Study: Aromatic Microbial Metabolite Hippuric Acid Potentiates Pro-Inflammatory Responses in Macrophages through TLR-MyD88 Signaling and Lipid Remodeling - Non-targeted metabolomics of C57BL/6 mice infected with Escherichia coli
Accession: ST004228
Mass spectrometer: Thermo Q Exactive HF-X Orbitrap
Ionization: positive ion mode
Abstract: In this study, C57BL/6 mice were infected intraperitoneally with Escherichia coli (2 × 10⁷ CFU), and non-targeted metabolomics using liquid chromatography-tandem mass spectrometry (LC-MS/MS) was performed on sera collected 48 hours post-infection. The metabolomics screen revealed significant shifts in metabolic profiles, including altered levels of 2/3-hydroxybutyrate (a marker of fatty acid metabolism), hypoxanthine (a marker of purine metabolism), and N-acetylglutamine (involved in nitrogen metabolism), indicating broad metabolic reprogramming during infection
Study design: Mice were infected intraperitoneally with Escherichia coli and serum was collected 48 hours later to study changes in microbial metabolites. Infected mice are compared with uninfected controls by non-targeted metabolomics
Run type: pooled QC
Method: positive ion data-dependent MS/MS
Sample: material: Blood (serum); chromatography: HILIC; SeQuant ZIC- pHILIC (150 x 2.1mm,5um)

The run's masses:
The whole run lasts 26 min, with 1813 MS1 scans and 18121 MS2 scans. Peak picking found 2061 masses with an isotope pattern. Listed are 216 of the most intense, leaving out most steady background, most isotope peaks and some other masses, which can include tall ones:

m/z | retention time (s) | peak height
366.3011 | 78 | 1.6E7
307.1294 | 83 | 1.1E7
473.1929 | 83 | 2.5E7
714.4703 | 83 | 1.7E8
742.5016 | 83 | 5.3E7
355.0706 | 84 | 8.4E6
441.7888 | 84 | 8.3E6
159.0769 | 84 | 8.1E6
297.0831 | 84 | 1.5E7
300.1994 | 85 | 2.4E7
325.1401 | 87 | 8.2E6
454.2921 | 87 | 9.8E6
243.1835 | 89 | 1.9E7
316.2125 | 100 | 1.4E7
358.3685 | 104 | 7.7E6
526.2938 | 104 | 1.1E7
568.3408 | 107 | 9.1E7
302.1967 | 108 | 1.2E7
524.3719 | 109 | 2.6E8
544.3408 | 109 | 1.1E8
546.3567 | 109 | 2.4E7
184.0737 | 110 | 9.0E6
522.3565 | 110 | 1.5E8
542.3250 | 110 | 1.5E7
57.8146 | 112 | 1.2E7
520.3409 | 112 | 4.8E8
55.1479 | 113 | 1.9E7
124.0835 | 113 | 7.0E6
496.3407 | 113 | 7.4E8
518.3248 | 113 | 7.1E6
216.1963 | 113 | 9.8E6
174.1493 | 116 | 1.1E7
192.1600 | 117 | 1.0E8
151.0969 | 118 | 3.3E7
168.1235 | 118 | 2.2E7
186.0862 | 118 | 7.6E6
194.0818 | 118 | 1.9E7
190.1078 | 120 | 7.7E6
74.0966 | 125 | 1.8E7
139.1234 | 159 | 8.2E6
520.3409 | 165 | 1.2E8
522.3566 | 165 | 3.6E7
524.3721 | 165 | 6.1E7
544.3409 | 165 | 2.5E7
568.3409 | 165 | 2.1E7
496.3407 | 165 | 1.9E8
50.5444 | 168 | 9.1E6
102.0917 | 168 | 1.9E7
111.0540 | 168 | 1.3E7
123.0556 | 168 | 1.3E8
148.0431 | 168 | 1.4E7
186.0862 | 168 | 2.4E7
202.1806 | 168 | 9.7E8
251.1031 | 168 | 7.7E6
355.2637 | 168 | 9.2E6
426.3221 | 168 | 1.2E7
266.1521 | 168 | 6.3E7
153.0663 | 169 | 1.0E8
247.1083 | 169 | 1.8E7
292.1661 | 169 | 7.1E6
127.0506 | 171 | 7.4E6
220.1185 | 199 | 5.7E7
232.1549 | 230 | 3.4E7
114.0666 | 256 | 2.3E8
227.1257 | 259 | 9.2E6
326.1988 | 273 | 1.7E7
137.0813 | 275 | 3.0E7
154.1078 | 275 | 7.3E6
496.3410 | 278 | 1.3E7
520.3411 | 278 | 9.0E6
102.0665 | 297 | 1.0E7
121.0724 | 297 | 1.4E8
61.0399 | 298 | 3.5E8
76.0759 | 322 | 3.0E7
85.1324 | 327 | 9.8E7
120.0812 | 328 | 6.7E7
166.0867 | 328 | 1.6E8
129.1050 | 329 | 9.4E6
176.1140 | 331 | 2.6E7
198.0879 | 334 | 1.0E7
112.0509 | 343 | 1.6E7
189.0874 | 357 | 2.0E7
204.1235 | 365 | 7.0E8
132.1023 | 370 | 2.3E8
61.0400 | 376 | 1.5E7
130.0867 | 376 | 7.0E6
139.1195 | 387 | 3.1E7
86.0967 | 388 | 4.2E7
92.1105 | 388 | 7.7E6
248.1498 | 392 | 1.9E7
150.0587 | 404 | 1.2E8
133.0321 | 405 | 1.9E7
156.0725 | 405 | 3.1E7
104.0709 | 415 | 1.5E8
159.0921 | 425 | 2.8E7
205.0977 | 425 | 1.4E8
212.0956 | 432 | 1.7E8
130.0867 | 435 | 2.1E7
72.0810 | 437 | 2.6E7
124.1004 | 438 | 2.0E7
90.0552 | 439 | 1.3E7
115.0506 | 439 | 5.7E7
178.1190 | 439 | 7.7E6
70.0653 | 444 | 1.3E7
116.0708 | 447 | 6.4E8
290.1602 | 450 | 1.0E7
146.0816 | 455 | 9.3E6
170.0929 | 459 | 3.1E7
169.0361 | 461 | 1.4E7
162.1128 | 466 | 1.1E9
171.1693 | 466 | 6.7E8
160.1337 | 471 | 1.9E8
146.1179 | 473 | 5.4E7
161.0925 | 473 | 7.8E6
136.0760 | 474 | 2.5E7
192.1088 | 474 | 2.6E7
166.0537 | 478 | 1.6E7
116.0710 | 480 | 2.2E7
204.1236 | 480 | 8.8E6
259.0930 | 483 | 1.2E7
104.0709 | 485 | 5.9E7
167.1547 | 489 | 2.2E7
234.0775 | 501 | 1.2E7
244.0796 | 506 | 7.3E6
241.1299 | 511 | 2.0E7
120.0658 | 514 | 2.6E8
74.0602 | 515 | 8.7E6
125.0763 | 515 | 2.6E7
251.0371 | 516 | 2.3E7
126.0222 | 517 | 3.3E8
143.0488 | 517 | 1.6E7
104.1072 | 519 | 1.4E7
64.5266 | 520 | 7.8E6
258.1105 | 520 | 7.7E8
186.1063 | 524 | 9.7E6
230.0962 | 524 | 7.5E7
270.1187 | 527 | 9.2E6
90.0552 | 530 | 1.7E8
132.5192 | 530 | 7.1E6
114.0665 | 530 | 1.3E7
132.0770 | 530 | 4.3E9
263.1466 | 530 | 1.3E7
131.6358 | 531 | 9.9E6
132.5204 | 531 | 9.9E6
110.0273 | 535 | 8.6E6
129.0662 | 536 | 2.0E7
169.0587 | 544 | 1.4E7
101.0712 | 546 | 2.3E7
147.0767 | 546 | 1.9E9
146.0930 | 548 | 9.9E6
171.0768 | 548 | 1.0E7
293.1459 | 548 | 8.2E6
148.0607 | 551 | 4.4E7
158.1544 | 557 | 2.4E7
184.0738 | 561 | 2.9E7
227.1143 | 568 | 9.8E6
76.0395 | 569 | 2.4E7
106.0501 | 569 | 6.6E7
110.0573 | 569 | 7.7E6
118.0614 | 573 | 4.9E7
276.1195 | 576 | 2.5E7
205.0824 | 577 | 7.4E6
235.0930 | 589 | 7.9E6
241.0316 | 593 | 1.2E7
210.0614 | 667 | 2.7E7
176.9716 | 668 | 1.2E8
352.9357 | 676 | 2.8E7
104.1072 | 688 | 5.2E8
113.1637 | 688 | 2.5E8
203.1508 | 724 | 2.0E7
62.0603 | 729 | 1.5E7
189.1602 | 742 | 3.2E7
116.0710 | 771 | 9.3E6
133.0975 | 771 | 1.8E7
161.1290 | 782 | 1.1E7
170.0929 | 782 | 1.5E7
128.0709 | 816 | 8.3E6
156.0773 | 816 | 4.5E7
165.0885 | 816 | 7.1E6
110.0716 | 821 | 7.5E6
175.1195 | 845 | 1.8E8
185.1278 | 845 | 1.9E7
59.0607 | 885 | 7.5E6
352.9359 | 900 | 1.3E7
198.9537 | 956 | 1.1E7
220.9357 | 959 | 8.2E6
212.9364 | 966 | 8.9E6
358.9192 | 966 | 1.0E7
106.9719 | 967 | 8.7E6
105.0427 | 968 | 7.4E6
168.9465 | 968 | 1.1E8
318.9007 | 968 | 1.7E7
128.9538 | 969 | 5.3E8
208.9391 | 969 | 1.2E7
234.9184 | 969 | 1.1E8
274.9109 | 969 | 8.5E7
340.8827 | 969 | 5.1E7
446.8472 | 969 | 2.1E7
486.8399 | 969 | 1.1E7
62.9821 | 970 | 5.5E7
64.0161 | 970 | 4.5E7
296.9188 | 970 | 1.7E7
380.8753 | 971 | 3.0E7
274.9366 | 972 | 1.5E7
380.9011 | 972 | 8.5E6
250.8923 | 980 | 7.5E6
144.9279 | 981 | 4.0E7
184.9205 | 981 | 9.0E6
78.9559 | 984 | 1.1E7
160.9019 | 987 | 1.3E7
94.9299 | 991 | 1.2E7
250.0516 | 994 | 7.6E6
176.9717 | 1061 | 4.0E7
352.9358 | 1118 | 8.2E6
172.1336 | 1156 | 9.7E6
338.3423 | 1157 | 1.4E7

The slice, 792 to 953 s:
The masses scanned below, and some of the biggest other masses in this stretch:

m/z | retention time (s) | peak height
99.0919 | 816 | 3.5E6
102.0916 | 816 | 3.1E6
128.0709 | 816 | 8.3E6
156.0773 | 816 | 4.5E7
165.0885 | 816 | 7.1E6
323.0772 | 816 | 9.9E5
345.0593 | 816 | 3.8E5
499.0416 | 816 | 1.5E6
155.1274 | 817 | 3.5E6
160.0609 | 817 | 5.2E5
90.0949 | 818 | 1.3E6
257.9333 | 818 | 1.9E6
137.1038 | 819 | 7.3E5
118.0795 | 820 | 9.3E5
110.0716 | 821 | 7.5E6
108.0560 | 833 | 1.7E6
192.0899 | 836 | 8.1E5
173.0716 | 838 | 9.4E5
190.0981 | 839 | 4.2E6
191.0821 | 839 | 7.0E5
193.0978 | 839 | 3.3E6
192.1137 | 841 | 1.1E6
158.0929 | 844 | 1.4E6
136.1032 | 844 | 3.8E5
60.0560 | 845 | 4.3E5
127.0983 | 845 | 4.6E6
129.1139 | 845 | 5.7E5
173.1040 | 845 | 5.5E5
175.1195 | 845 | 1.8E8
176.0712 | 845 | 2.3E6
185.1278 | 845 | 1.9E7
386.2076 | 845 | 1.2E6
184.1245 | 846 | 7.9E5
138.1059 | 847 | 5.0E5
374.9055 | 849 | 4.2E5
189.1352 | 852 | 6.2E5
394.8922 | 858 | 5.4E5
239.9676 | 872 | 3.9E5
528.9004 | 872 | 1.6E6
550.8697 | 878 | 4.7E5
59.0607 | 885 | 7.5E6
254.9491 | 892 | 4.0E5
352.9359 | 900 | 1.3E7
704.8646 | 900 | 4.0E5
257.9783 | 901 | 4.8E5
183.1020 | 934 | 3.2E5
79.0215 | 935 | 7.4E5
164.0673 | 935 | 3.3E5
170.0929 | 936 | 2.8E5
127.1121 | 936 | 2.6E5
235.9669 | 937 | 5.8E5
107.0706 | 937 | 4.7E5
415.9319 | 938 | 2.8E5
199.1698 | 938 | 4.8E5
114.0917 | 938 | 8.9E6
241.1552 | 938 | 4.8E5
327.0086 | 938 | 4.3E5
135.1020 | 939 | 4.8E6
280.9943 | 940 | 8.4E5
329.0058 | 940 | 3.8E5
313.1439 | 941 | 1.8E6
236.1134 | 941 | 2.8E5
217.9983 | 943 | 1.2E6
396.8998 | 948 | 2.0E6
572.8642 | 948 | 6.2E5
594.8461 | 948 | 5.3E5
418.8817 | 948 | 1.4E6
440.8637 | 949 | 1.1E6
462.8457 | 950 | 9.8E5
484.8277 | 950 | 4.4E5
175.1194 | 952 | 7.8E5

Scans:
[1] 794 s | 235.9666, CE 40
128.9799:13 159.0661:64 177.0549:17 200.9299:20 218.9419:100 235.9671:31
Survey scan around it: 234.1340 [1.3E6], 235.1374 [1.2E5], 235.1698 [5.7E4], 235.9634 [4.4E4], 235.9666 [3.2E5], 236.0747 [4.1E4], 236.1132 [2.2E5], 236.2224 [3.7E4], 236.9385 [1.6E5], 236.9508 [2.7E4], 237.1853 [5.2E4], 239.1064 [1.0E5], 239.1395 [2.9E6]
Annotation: Likely inorganic or metal-containing ion. Estimated probability 0.80. The spectrum may be mixed.

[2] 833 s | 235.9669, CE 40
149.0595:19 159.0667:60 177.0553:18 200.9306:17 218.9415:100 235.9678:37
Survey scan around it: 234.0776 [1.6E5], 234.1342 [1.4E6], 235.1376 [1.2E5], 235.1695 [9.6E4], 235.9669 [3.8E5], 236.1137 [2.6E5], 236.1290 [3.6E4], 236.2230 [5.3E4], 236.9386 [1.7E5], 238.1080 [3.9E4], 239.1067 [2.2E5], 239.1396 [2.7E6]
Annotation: Likely inorganic or metal-containing ion. Estimated probability 0.80.

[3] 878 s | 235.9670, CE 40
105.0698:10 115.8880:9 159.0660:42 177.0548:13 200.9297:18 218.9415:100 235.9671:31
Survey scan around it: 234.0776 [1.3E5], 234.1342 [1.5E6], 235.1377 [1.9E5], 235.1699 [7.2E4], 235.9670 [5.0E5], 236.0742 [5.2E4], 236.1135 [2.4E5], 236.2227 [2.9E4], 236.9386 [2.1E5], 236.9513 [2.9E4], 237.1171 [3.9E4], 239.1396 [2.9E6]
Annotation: Likely inorganic or metal-containing ion. Estimated probability 0.80.

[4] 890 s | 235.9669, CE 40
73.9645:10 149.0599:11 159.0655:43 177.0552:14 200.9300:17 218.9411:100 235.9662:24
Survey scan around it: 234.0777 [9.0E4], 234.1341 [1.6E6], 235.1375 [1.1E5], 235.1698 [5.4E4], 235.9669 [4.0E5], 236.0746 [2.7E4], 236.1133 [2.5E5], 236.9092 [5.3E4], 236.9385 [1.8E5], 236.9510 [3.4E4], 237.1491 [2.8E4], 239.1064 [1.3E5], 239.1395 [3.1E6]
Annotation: Likely inorganic or metal-containing ion. Estimated probability 0.80.

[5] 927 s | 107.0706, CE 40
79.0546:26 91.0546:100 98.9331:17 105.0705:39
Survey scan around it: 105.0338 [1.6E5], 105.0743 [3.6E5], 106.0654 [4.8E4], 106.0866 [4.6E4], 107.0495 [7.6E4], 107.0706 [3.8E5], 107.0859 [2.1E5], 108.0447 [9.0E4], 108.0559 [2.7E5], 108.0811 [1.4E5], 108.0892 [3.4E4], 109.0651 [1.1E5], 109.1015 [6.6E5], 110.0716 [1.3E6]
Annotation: C4H11O3+; most likely C4H10O3 as [M+H]+. No structure assigned.

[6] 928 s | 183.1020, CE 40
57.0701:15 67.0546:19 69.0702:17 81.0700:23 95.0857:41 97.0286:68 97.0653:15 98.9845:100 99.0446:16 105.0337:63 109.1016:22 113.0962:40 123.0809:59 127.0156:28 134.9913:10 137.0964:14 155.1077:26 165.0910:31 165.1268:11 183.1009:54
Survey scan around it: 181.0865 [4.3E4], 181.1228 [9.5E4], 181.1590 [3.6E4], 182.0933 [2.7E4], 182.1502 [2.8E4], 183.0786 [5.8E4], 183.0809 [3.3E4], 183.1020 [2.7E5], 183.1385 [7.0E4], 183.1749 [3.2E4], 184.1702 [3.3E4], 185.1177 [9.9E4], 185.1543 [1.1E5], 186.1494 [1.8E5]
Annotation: Ion formula C10H15O3+; adduct and structure open. Estimated probability 1.00.
Peak assignments:
57.0701 = C4H9+
67.0546 = C5H7+
69.0702 = C5H9+
81.0700 = C6H9+
95.0857 = C7H11+ loss of C3H4O3
97.0286 = C5H5O2+ loss of C5H10O
97.0653 = C6H9O+ loss of C4H6O2
99.0446 = C5H7O2+ loss of C5H8O
105.0337 = C7H5O+
109.1016 = C8H13+ loss of C2H2O3
113.0962 = C7H13O+ loss of C3H2O2
123.0809 = C8H11O+ loss of C2H4O2
137.0964 = C9H13O+ loss of CH2O2
155.1077 = C9H15O2+ loss of CO
165.0910 = C10H13O2+ loss of H2O
183.1009 = C10H15O3+ precursor

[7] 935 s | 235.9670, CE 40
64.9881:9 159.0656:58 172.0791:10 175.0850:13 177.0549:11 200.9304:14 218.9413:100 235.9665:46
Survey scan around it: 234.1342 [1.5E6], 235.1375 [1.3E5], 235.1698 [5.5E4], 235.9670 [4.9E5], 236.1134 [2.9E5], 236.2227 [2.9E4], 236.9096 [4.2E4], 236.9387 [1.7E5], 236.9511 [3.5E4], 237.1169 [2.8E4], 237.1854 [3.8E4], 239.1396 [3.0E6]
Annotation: Likely inorganic or metal-containing ion. Estimated probability 0.80.

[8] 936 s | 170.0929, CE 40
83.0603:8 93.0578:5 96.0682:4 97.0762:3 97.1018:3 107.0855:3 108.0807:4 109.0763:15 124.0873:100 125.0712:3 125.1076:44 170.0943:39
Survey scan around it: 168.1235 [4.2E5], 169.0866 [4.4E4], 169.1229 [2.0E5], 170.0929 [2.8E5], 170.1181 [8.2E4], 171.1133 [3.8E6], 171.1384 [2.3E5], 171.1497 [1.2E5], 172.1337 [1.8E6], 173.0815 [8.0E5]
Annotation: Likely 1-Methyl-L-histidine, Cn1cnc(CC(N)C(=O)O)c1 (C7H11N3O2, [M+H]+). Estimated probability 0.75. Likely class: Carboxylic acids and derivatives.
Structure candidates for C7H11N3O2 [M+H]+, most likely first:
1-Methyl-L-histidine, Cn1cnc(CC(N)C(=O)O)c1: 0.75
3-methylhistidine, Cn1cncc1CC(N)C(=O)O: 0.04
none of these: 0.21
Peak assignments:
83.0603 = C4H7N2+ (*c1cn(C)cn1)
109.0763 = C6H9N2+ loss of CH3NO2
124.0873 = C6H10N3+ loss of CH2O2
170.0943 = C7H12N3O2+ precursor

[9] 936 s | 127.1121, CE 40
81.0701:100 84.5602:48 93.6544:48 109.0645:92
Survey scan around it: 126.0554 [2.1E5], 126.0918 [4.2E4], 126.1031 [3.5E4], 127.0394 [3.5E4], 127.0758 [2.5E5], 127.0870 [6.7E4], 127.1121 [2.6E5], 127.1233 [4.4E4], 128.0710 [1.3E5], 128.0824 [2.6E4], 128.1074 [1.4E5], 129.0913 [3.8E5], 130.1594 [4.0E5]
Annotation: Ion formula C8H15O+; adduct and structure open. The spectrum may be mixed.

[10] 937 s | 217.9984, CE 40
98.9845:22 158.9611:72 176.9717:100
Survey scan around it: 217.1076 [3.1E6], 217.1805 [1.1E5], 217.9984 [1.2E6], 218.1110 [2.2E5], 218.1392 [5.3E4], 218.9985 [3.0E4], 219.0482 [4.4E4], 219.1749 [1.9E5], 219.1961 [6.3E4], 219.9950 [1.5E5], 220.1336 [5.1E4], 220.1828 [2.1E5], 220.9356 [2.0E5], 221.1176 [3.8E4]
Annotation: Ion formula probably C3H10NO6P2+. Estimated probability 0.68. Likely class: Organic phosphonic acids and derivatives.
Peak assignments:
158.9611 = CH5O5P2+ loss of C2H5NO
176.9717 = CH7O6P2+ loss of C2H3N

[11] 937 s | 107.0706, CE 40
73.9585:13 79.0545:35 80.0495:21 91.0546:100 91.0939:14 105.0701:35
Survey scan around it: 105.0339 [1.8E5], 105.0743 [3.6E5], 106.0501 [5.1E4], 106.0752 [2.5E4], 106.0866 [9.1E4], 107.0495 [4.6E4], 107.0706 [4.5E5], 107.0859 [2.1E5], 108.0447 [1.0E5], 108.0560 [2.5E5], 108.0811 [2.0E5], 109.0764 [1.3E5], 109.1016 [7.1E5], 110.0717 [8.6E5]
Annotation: Ion formula C4H11O3+; adduct and structure open. This scan alone may not settle the call. Some main peaks are unassigned, so the spectrum may be mixed.

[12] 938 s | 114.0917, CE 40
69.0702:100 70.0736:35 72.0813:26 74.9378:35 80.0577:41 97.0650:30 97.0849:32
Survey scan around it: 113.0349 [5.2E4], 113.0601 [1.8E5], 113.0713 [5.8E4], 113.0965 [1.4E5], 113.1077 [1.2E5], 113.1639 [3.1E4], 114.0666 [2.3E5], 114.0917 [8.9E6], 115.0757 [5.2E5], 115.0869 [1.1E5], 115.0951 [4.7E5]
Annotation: C6H12NO+; most likely C6H11NO as [M+H]+. No structure assigned. Estimated probability 0.83.
Peak assignments:
69.0702 = C5H9+ loss of CH3NO
72.0813 = C4H10N+ loss of C2H2O
97.0650 = C6H9O+ loss of NH3

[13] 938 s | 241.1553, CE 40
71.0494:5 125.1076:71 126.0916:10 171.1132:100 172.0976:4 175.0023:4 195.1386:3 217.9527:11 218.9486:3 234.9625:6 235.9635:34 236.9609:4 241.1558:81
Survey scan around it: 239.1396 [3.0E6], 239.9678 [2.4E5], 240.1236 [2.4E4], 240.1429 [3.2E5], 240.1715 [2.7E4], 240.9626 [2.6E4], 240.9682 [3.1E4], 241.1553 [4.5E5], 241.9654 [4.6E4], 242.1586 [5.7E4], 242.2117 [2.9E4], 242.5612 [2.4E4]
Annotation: Ion formula probably C12H21N2O3+. Estimated probability 0.64.
Peak assignments:
71.0494 = C4H7O+
125.1076 = C7H13N2+
126.0916 = C7H12NO+
171.1132 = C8H15N2O2+ loss of C4H6O
241.1558 = C12H21N2O3+ precursor

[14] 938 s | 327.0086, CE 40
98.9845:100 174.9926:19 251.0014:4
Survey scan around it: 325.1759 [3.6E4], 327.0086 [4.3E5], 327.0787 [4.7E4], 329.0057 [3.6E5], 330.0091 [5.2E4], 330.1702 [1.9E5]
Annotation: Ion formula probably C9H19Cl3O4P+. Estimated probability 0.88. Likely class: Organic phosphoric acids and derivatives.

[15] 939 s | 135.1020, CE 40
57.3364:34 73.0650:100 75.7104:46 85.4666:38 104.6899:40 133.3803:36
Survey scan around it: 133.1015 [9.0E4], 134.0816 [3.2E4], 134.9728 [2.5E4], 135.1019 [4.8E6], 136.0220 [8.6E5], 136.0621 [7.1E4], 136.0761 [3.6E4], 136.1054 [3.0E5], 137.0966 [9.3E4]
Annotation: Ion formula C6H15O3+; adduct and structure open. This scan alone may not settle the call. Some main peaks are unassigned, so the spectrum may be mixed.

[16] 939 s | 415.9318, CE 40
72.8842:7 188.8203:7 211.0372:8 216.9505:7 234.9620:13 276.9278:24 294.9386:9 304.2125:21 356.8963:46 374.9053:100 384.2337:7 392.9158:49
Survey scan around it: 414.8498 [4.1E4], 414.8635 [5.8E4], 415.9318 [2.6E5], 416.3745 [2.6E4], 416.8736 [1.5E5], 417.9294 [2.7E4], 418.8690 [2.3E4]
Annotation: Likely inorganic or metal-containing ion. Estimated probability 0.80.

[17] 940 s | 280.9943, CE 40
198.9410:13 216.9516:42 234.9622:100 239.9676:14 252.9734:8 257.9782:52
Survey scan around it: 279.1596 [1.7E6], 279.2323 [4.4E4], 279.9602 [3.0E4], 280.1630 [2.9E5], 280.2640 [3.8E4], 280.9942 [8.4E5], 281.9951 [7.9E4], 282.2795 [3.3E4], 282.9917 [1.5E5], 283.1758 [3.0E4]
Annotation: Likely inorganic or metal-containing ion. Estimated probability 0.80.

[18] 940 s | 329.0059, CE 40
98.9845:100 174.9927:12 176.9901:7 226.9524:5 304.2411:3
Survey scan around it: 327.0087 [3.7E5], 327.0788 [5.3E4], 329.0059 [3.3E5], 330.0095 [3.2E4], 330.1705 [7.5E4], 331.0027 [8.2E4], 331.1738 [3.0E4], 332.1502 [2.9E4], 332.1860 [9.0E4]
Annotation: Ion formula probably C9H19Cl3O4P+. What was isolated is the M+2 isotope of that ion. Estimated probability 0.78.

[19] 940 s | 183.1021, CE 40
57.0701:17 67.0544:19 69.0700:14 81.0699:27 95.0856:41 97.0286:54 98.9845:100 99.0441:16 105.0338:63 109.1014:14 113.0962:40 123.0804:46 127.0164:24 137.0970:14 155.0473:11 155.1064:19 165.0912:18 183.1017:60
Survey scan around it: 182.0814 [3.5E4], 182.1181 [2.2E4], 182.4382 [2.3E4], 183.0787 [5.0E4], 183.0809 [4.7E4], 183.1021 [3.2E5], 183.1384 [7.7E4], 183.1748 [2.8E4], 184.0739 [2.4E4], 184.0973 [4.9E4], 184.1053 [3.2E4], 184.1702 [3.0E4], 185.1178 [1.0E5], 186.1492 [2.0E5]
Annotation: Ion formula C10H15O3+; adduct and structure open. Estimated probability 1.00.
Peak assignments:
57.0701 = C4H9+
67.0544 = C5H7+
69.0700 = C5H9+
81.0699 = C6H9+
95.0856 = C7H11+ loss of C3H4O3
97.0286 = C5H5O2+ loss of C5H10O
99.0441 = C5H7O2+ loss of C5H8O
105.0338 = C7H5O+
109.1014 = C8H13+ loss of C2H2O3
113.0962 = C7H13O+ loss of C3H2O2
123.0804 = C8H11O+ loss of C2H4O2
137.0970 = C9H13O+ loss of CH2O2
155.1064 = C9H15O2+ loss of CO
165.0912 = C10H13O2+ loss of H2O
183.1017 = C10H15O3+ precursor

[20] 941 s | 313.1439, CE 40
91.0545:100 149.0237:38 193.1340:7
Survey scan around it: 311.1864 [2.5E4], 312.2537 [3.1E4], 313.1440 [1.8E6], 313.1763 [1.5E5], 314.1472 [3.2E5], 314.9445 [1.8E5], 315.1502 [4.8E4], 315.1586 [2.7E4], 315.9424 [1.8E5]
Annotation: Likely Benzyl butyl phthalate, CCCCOC(=O)c1ccccc1C(=O)OCc1ccccc1 or a close isomer (C19H20O4, [M+H]+). Estimated probability 0.86.
Peak assignments:
91.0545 = C7H7+
149.0237 = C8H5O3+

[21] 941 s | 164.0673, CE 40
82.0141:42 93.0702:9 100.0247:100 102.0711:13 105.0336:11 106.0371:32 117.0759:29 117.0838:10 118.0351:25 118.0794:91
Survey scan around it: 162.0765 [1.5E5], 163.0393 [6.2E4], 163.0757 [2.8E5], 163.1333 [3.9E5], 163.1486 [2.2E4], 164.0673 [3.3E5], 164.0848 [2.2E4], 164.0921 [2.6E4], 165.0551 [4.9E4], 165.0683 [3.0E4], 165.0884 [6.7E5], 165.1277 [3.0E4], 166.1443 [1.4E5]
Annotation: Likely magnesium adduct ion: MgC6H10N3O+. This scan alone may not settle the call. Estimated probability 0.81.

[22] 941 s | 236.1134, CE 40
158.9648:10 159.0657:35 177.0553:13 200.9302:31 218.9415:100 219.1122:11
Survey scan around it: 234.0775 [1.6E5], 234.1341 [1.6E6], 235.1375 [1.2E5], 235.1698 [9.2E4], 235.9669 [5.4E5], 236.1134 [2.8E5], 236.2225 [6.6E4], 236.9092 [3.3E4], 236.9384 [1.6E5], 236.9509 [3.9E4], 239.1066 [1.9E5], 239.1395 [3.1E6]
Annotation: Ion formula C9H18NO6+; adduct and structure open. Some main peaks are unassigned, so the spectrum may be mixed. The spectrum may be mixed.

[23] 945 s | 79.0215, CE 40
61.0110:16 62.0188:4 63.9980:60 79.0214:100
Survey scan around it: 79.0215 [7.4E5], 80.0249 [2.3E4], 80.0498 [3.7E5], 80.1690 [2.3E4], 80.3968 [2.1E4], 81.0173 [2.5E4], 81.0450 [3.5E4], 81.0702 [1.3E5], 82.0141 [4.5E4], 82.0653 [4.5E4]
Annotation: Likely Dimethyl sulfoxide, C[S+](C)[O-] or a close isomer (C2H6OS, [M+H]+). Estimated probability 0.87.
Structure candidates for C2H6OS [M+H]+, most likely first:
Dimethyl sulfoxide, C[S+](C)[O-]: 0.45
none of these: 0.55
Peak assignments:
61.0110 = C2H5S+ loss of H2O
79.0214 = C2H7OS+ precursor

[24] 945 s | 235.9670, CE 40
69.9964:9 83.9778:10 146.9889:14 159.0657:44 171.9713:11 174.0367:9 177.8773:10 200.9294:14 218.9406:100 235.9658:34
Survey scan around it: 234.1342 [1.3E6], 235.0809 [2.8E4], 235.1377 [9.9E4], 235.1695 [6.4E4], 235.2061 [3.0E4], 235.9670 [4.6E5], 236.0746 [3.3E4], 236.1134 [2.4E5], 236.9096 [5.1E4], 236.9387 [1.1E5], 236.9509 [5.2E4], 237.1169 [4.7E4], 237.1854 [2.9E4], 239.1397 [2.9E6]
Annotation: Likely inorganic or metal-containing ion. Estimated probability 0.80.

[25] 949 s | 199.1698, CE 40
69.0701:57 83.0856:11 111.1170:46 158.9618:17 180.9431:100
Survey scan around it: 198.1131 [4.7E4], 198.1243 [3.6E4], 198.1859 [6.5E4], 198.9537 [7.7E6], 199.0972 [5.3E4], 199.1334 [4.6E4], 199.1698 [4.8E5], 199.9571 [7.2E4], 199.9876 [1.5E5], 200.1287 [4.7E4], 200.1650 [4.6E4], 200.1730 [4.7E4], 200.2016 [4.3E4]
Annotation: Ion formula C12H23O2+; adduct and structure open. The spectrum may be mixed.

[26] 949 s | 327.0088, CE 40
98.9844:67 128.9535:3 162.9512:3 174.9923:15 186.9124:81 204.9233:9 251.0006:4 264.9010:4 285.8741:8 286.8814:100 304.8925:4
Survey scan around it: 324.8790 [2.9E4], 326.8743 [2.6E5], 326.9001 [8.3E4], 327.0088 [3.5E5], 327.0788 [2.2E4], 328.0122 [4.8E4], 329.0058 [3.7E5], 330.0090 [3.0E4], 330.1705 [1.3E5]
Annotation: Ion formula probably C9H19Cl3O4P+. Some main peaks are unassigned, so the spectrum may be mixed. The spectrum may be mixed.

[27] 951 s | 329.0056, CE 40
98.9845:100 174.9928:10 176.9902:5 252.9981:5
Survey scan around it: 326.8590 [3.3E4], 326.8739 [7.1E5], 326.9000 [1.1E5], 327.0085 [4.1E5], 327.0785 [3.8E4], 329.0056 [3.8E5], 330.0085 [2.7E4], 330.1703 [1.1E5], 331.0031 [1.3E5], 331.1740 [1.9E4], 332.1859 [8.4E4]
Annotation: Ion formula probably C9H19Cl3O4P+. What was isolated is the M+2 isotope of that ion. Estimated probability 0.78.

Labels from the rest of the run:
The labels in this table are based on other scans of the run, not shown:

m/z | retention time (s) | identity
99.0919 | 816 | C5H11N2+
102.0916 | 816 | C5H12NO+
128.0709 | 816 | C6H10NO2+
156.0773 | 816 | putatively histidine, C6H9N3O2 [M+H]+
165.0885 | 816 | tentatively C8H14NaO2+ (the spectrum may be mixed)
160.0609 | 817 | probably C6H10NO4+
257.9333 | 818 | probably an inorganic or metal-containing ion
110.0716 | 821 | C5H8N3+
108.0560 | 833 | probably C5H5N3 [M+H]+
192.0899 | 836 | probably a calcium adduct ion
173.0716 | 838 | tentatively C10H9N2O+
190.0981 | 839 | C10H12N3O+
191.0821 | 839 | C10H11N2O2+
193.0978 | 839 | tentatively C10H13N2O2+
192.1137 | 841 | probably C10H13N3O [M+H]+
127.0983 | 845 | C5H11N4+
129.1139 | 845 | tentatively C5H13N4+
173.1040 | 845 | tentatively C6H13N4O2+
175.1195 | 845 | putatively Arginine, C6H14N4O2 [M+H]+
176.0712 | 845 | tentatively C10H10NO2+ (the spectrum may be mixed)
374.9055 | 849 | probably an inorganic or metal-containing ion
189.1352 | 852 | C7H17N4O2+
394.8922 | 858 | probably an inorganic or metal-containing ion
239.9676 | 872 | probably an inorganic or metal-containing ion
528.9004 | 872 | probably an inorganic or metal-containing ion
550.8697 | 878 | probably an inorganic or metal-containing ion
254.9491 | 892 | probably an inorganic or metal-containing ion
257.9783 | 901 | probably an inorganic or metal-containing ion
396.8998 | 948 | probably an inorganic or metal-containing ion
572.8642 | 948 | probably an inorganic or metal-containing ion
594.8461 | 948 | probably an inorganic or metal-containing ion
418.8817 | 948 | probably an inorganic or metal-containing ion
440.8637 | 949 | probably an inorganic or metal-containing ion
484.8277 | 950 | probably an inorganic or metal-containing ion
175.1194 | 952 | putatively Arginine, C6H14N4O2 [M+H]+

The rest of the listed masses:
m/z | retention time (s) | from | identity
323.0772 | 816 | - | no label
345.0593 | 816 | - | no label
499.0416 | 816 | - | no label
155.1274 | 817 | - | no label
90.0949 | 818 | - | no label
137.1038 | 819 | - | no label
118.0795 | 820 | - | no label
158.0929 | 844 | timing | probably [M+H-NH3]+ of the molecule that gives 175.1195 (putatively Arginine)
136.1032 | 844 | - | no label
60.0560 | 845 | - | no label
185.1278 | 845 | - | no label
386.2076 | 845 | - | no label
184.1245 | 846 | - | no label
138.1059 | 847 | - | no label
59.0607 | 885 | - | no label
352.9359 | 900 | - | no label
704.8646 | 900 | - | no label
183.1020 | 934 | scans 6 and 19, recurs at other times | C10H15O3+ (perhaps background, or a peak's tail)
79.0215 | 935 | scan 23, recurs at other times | likely Dimethyl sulfoxide or an isomer, C2H6OS [M+H]+, usually a lab contaminant (perhaps background, or a peak's tail)
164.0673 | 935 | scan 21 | probably a magnesium adduct ion
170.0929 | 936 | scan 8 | likely 1-Methyl-L-histidine, C7H11N3O2 [M+H]+
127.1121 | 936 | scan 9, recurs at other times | probably C8H15O+ (the spectrum may be mixed) (perhaps background, or a peak's tail)
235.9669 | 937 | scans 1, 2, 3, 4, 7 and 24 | probably an inorganic or metal-containing ion
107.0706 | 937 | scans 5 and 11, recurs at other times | probably C4H10O3 [M+H]+ (perhaps background, or a peak's tail)
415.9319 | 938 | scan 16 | probably an inorganic or metal-containing ion
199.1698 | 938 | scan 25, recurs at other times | probably C12H23O2+ (the spectrum may be mixed) (perhaps background, or a peak's tail)
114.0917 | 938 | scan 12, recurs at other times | probably C6H11NO [M+H]+ (perhaps background, or a peak's tail)
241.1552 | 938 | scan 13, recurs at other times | tentatively C12H21N2O3+ (perhaps background, or a peak's tail)
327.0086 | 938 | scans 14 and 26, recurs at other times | tentatively C9H19Cl3O4P+ (perhaps background, or a peak's tail)
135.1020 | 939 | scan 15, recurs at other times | probably C6H15O3+ (the spectrum may be mixed) (perhaps background, or a peak's tail)
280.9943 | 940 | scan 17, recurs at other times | probably an inorganic or metal-containing ion (perhaps background, or a peak's tail)
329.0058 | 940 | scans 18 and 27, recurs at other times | perhaps an isotope peak of C9H19Cl3O4P+ (perhaps background, or a peak's tail)
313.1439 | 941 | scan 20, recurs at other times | likely Benzyl butyl phthalate or an isomer, C19H20O4 [M+H]+, usually a lab contaminant (perhaps background, or a peak's tail)
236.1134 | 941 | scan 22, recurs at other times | probably C9H18NO6+ (the spectrum may be mixed) (perhaps background, or a peak's tail)
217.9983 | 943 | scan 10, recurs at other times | tentatively C3H10NO6P2+ (perhaps background, or a peak's tail)
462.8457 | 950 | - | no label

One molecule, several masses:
- At 845 s, 2 masses probably come from one molecule, putatively Arginine (C6H14N4O2): 175.1195 [M+H]+ and 158.0929 [M+H-NH3]+.